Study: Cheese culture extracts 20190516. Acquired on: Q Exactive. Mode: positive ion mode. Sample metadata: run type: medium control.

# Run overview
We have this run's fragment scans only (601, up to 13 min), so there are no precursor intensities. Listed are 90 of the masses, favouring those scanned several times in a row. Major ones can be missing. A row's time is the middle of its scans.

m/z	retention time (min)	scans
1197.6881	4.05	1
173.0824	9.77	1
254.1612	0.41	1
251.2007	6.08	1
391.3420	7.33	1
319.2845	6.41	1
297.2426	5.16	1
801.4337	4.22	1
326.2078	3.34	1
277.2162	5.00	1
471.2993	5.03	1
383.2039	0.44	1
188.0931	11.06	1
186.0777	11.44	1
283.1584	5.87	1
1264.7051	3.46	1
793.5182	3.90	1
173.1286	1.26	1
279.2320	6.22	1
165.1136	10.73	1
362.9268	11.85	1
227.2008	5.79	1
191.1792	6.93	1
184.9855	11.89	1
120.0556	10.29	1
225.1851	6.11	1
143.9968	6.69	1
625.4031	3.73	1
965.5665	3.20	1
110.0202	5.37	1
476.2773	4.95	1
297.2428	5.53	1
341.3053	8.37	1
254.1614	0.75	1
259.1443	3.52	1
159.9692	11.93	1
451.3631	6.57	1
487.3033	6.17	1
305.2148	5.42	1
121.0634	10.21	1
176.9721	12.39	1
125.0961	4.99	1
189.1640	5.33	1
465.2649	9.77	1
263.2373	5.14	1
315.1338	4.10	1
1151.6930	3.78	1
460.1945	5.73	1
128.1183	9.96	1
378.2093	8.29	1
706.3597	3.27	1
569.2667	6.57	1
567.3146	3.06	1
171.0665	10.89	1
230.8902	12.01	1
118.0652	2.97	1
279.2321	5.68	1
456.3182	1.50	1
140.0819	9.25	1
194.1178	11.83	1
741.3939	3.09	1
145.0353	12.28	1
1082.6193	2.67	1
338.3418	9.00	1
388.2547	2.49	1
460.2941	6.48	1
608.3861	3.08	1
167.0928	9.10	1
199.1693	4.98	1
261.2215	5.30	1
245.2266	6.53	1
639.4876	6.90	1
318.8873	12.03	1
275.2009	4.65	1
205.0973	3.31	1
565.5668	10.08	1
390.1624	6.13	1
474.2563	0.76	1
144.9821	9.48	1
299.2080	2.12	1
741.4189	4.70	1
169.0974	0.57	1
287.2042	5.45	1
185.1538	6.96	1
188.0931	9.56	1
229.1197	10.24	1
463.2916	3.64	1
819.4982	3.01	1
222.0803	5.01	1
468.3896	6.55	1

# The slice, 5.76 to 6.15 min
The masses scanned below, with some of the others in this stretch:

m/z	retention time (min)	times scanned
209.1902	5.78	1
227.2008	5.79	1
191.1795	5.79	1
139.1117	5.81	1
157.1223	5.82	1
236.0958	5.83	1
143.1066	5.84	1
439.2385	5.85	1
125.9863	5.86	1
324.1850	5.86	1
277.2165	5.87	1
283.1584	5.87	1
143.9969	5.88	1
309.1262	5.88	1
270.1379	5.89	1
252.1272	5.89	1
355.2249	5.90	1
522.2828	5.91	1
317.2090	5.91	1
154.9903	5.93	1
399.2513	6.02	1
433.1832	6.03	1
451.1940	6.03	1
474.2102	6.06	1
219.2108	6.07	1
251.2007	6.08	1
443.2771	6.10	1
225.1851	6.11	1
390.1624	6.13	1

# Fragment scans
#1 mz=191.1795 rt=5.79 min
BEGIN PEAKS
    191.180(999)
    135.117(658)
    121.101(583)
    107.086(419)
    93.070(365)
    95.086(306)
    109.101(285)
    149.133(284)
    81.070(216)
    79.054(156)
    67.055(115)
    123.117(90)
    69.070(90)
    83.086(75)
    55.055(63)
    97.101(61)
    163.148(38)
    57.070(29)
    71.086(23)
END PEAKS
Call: The ion is C14H23+. (p = 1.00).
Peak formulas, by exact mass: 191.180 C14H23+ (precursor) | 163.148 C12H19+ loss of C2H4 | 149.133 C11H17+ loss of C3H6 | 135.117 C10H15+ loss of C4H8 | 123.117 C9H15+ loss of C5H8 | 121.101 C9H13+ loss of C5H10 | 109.101 C8H13+ loss of C6H10 | 107.086 C8H11+ loss of C6H12 | 97.101 C7H13+ loss of C7H10 | 95.086 C7H11+ loss of C7H12 | 93.070 C7H9+ loss of C7H14 | 83.086 C6H11+ loss of C8H12 | 81.070 C6H9+ loss of C8H14 | 79.054 C6H7+ loss of C8H16 | 69.070 C5H9+ loss of C9H14 | 67.055 C5H7+ loss of C9H16 | 57.070 C4H9+ loss of C10H14 | 55.055 C4H7+ loss of C10H16

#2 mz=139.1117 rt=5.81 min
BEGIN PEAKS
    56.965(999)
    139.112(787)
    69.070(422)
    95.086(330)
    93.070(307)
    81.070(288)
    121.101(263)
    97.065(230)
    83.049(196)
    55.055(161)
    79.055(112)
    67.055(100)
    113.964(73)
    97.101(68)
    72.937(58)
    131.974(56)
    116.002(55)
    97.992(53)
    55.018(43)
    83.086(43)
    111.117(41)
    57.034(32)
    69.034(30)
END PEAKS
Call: The ion is C9H15O+. (p = 1.00).
Peak formulas, by exact mass: 139.112 C9H15O+ (precursor) | 121.101 C9H13+ loss of H2O | 111.117 C8H15+ loss of CO | 97.101 C7H13+ loss of C2H2O | 97.065 C6H9O+ loss of C3H6 | 95.086 C7H11+ loss of C2H4O | 93.070 C7H9+ loss of C2H6O | 83.086 C6H11+ loss of C3H4O | 83.049 C5H7O+ loss of C4H8 | 81.070 C6H9+ loss of C3H6O | 79.055 C6H7+ loss of C3H8O | 69.070 C5H9+ loss of C4H6O | 67.055 C5H7+ loss of C4H8O | 55.055 C4H7+ loss of C5H8O | 55.018 C3H3O+ loss of C6H12
Candidates, with the chance of each: 8% Trans,cis-2,6-Nonadienal, CCC=CCCC=CC=O as [M+H]+ | 5% 4-Hydroxynonenal, CCCCCC(O)C=CC=O as [M+H-H2O]+ | 3% 2-prop-2-enylcyclohexan-1-one, C=CCC1CCCCC1=O as [M+H]+ | 84% something else

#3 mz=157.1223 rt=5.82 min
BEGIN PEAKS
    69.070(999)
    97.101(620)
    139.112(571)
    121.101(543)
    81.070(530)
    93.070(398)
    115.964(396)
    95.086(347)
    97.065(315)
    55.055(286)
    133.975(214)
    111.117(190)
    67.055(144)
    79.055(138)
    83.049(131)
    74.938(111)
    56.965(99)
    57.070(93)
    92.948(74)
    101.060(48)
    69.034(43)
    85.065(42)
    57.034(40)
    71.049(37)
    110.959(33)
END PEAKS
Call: [M+H]+ of C9H16O2; a weak lead is Delta-nonalactone, CCCCC1CCCC(=O)O1 or something close to it. (p = 0.50). Class: Lactones.
Peak formulas, by exact mass: 139.112 C9H15O+ loss of H2O | 121.101 C9H13+ loss of 2 H2O | 111.117 C8H15+ loss of CH2O2 | 101.060 C5H9O2+ loss of C4H8 | 97.101 C7H13+ loss of C2H4O2 | 97.065 C6H9O+ loss of C3H8O | 95.086 C7H11+ loss of C2H6O2 | 93.070 C7H9+ | 85.065 C5H9O+ loss of C4H8O | 83.049 C5H7O+ loss of C4H10O | 81.070 C6H9+ loss of C3H8O2 | 79.055 C6H7+ | 69.070 C5H9+ loss of C4H8O2 | 69.034 C4H5O+ loss of C5H12O | 67.055 C5H7+ loss of C4H10O2 | 57.070 C4H9+ loss of C5H8O2 | 55.055 C4H7+ loss of C5H10O2
Candidates for C9H16O2 [M+H]+, with the chance of each: 28% Delta-nonalactone, CCCCC1CCCC(=O)O1 | 14% -Nonanolactone, CCCCCC1CCC(=O)O1 | 5% 3-Methyl-4-octanolide, CCCCC1OC(=O)CC1C | 3% 4-Hydroxynonenal, CCCCCC(O)C=CC=O | 50% something else

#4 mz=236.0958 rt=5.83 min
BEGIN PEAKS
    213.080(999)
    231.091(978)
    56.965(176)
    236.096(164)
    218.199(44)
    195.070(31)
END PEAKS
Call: Likely calcium adduct ion: CaC11H18NO2+. (p = 0.65)

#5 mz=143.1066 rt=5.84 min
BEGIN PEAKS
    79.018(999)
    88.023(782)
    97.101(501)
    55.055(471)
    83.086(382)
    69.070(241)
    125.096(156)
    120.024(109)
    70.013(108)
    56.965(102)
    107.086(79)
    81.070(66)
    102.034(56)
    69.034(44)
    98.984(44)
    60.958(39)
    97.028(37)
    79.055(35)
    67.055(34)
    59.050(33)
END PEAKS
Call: Likely formula C8H14O2 ([M+H]+, ion C8H15O2+). Much of the strong signal is not assigned to this ion.

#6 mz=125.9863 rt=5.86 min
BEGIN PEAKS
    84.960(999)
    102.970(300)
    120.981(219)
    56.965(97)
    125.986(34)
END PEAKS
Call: Likely calcium adduct ion: CaC3H4NO2+. (p = 0.65)

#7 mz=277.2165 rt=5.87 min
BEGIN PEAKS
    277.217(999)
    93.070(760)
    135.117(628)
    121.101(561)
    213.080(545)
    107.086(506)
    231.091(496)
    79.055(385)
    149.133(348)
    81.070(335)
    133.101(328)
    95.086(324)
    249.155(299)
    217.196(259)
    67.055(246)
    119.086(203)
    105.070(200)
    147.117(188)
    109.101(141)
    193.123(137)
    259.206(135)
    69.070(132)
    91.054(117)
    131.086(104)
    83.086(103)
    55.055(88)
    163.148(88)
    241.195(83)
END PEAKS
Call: The ion is C18H29O2+. (p = 1.00).
Peak formulas, by exact mass: 277.217 C18H29O2+ (precursor) | 259.206 C18H27O+ loss of H2O | 241.195 C18H25+ loss of 2 H2O | 217.196 C16H25+ loss of C2H4O2 | 193.123 C12H17O2+ loss of C6H12 | 163.148 C12H19+ loss of C6H10O2 | 149.133 C11H17+ loss of C7H12O2 | 147.117 C11H15+ loss of C7H14O2 | 135.117 C10H15+ loss of C8H14O2 | 133.101 C10H13+ loss of C8H16O2 | 131.086 C10H11+ loss of C8H18O2 | 121.101 C9H13+ loss of C9H16O2 | 119.086 C9H11+ loss of C9H18O2 | 109.101 C8H13+ loss of C10H16O2 | 107.086 C8H11+ loss of C10H18O2 | 105.070 C8H9+ loss of C10H20O2 | 95.086 C7H11+ loss of C11H18O2 | 93.070 C7H9+ loss of C11H20O2 | 91.054 C7H7+ loss of C11H22O2 | 83.086 C6H11+ loss of C12H18O2 | 81.070 C6H9+ loss of C12H20O2 | 79.055 C6H7+ loss of C12H22O2 | 69.070 C5H9+ | 67.055 C5H7+ | 55.055 C4H7+

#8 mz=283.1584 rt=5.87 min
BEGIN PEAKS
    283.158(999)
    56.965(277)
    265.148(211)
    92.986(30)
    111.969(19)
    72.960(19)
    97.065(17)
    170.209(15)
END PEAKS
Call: Precursor loses H2O to 265.148. By mass alone: 97.065 C6H9O+.

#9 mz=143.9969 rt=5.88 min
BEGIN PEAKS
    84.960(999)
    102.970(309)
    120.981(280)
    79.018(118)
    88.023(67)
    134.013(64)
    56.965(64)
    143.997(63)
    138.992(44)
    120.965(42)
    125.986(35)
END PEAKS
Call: Likely calcium adduct ion: CaC3H6NO3+. (p = 0.58)

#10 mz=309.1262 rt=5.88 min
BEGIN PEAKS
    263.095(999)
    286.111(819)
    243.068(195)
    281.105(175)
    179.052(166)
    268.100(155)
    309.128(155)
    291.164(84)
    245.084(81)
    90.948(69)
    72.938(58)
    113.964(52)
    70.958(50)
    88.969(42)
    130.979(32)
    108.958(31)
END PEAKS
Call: Likely iron adduct ion: FeC14H25N2O2+. (p = 0.58)

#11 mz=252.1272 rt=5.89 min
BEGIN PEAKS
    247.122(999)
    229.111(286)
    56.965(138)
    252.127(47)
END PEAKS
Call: Likely calcium adduct ion: CaC12H22NO2+. (p = 0.51)

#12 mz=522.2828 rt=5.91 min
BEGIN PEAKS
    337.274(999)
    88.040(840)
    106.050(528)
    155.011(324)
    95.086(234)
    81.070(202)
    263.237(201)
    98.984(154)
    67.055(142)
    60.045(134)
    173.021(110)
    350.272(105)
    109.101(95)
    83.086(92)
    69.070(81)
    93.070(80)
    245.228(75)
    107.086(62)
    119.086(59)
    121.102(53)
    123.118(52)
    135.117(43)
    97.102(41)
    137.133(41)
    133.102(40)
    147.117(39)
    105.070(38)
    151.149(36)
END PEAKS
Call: Tentatively the lipid LPS 18:2 (C24H44NO9P, [M+H]+). (p = 0.66).
Peak formulas, by exact mass: 337.274 C21H37O3+ loss of C3H8NO6P | 263.237 C18H31O+ | 173.021 C3H10O6P+ | 155.011 C3H8O5P+ | 137.133 C10H17+ | 135.117 C10H15+ | 133.102 C10H13+ | 123.118 C9H15+ | 121.102 C9H13+ | 119.086 C9H11+ | 109.101 C8H13+ | 107.086 C8H11+ | 106.050 C3H8NO3+ | 98.984 H4O4P+ | 97.102 C7H13+ | 95.086 C7H11+ | 93.070 C7H9+ | 88.040 C3H6NO2+ | 83.086 C6H11+ | 81.070 C6H9+ | 69.070 C5H9+ | 67.055 C5H7+ | 60.045 C2H6NO+

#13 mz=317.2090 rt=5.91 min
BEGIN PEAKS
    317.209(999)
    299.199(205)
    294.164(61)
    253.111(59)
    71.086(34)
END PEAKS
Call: Ion formula probably C18H30NaO3+. (p = 0.84).
Peak formulas, by exact mass: 317.209 C18H30NaO3+ (precursor) | 299.199 C18H28NaO2+ loss of H2O | 71.086 C5H11+

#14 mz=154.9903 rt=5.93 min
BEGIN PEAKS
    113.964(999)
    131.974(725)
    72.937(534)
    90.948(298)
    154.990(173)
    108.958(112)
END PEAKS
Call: Likely inorganic or metal-containing ion. (p = 0.80)

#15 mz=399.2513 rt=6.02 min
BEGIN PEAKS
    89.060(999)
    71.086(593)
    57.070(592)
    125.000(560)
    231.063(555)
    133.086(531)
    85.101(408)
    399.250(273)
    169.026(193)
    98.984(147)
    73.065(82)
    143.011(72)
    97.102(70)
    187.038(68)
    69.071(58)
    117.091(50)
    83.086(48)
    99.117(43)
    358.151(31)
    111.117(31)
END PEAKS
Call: [M+H]+ of C18H39O7P; a weak lead is 2-[2-(2-dodecoxyethoxy)ethoxy]ethyl dihydrogen phosphate, CCCCCCCCCCCCOCCOCCOCCOP(=O)(O)O or something close to it. (p = 0.51). Class: Organic phosphoric acids and derivatives.
Peak formulas, by exact mass: 399.250 C18H40O7P+ (precursor) | 231.063 C6H16O7P+ loss of C12H24 | 187.038 C4H12O6P+ | 169.026 C4H10O5P+ | 143.011 C2H8O5P+ | 133.086 C6H13O3+ | 125.000 C2H6O4P+ | 117.091 C6H13O2+ | 99.117 C7H15+ | 98.984 H4O4P+ | 97.102 C7H13+ | 89.060 C4H9O2+ | 85.101 C6H13+ | 83.086 C6H11+ | 73.065 C4H9O+ | 71.086 C5H11+ | 69.071 C5H9+ | 57.070 C4H9+
Candidates for C18H39O7P [M+H]+, with the chance of each: 39% 2-[2-(2-dodecoxyethoxy)ethoxy]ethyl dihydrogen phosphate, CCCCCCCCCCCCOCCOCCOCCOP(=O)(O)O | 61% something else

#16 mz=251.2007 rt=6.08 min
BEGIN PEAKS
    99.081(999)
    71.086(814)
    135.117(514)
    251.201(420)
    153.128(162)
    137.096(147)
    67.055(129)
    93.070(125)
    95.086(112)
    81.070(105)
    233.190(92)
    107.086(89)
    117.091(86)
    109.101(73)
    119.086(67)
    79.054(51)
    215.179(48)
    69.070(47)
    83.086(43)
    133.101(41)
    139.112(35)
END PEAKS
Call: The ion is C16H27O2+. (p = 1.00).
Peak formulas, by exact mass: 251.201 C16H27O2+ (precursor) | 233.190 C16H25O+ loss of H2O | 215.179 C16H23+ loss of 2 H2O | 153.128 C10H17O+ loss of C6H10O | 137.096 C9H13O+ loss of C7H14O | 135.117 C10H15+ loss of C6H12O2 | 133.101 C10H13+ loss of C6H14O2 | 119.086 C9H11+ loss of C7H16O2 | 117.091 C6H13O2+ loss of C10H14 | 109.101 C8H13+ loss of C8H14O2 | 107.086 C8H11+ loss of C8H16O2 | 99.081 C6H11O+ loss of C10H16O | 95.086 C7H11+ loss of C9H16O2 | 93.070 C7H9+ loss of C9H18O2 | 83.086 C6H11+ loss of C10H16O2 | 81.070 C6H9+ loss of C10H18O2 | 79.054 C6H7+ loss of C10H20O2 | 71.086 C5H11+ loss of C11H16O2 | 69.070 C5H9+ loss of C11H18O2 | 67.055 C5H7+ loss of C11H20O2
Candidates for C16H26O2 [M+H]+, with the chance of each: 24% (6,6-dimethyl-2-bicyclo[3.1.1]hept-2-enyl)methyl hexanoate, CCCCCC(=O)OCC1=CCC2CC1C2(C)C | 13% hexadeca-7,9-diene-6,11-dione, CCCCCC(=O)C=CC=CC(=O)CCCCC | 3% 2-adamantyl hexanoate, CCCCCC(=O)OC1C2CC3CC(C2)CC1C3 | 60% something else

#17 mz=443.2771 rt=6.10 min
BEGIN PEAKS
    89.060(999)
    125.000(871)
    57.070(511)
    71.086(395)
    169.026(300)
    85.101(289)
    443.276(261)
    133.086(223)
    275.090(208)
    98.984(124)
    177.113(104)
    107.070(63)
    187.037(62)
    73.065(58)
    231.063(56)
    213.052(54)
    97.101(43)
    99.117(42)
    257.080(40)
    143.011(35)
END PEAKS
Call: [M+H]+ of C20H43O8P; a weak lead is CCCCCCCCCCCCOCCOCCOCCOCCOP(=O)(O)O or something close to it. (p = 0.51).
Peak formulas, by exact mass: 443.276 C20H44O8P+ (precursor) | 275.090 C8H20O8P+ loss of C12H24 | 257.080 C8H18O7P+ loss of C12H26O | 231.063 C6H16O7P+ | 213.052 C6H14O6P+ | 187.037 C4H12O6P+ | 177.113 C8H17O4+ | 169.026 C4H10O5P+ | 133.086 C6H13O3+ | 125.000 C2H6O4P+ | 107.070 C4H11O3+ | 99.117 C7H15+ | 98.984 H4O4P+ | 97.101 C7H13+ | 89.060 C4H9O2+ | 85.101 C6H13+ | 73.065 C4H9O+ | 71.086 C5H11+ | 57.070 C4H9+

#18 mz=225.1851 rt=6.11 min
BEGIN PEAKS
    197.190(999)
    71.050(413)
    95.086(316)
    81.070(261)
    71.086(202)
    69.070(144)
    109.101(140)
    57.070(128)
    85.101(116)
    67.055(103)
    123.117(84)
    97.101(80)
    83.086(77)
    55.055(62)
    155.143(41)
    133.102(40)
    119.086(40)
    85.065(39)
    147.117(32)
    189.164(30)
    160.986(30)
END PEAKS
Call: The ion is C14H25O2+. (p = 1.00). Class: Fatty Acyls.
Peak formulas, by exact mass: 197.190 C13H25O+ loss of CO | 155.143 C10H19O+ loss of C4H6O | 123.117 C9H15+ loss of C5H10O2 | 119.086 C9H11+ | 109.101 C8H13+ loss of C6H12O2 | 97.101 C7H13+ loss of C7H12O2 | 95.086 C7H11+ loss of C7H14O2 | 85.101 C6H13+ loss of C8H12O2 | 83.086 C6H11+ loss of C8H14O2 | 81.070 C6H9+ loss of C8H16O2 | 71.086 C5H11+ loss of C9H14O2 | 71.050 C4H7O+ loss of C10H18O | 69.070 C5H9+ loss of C9H16O2 | 67.055 C5H7+ loss of C9H18O2 | 57.070 C4H9+ loss of C10H16O2 | 55.055 C4H7+ loss of C10H18O2

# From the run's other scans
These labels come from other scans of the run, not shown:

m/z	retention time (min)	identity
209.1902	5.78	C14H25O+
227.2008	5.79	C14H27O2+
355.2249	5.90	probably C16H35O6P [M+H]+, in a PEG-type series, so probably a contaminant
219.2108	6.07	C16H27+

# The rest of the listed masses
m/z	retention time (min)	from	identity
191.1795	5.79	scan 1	C14H23+
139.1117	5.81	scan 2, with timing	probably [M+H-H2O]+ of the molecule that gives 157.1223 (tentatively Delta-nonalactone or an isomer)
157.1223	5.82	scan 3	tentatively Delta-nonalactone or an isomer, C9H16O2 [M+H]+
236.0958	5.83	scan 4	probably a calcium adduct ion
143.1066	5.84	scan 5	probably C8H14O2 [M+H]+ (the spectrum may be mixed)
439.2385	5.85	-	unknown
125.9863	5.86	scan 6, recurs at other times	probably a calcium adduct ion (perhaps background, or a peak's tail)
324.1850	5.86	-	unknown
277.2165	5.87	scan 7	C18H29O2+
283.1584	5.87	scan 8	unknown
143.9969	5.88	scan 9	probably a calcium adduct ion
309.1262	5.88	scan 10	probably an iron adduct ion
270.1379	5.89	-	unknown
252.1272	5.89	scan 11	probably a calcium adduct ion
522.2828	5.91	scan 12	tentatively LPS 18:2, C24H44NO9P [M+H]+
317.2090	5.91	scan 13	tentatively C18H30NaO3+
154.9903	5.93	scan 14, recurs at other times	probably an inorganic or metal-containing ion (perhaps background, or a peak's tail)
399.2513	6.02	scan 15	tentatively 2-[2-(2-dodecoxyethoxy)ethoxy]ethyl dihydrogen phosphate or an isomer, C18H39O7P [M+H]+, usually a lab contaminant
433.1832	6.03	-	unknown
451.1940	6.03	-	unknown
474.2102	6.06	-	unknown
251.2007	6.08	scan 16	C16H27O2+
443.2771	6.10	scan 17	tentatively CCCCCCCCCCCCOCCOCCOCCOCCOP(=O)(O)O or an isomer, C20H43O8P [M+H]+, usually a lab contaminant
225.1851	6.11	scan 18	C14H25O2+
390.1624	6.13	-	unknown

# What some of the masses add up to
- At 5.82 min, 2 masses probably come from one molecule, tentatively Delta-nonalactone or an isomer (C9H16O2): 157.1223 [M+H]+ and 139.1117 [M+H-H2O]+.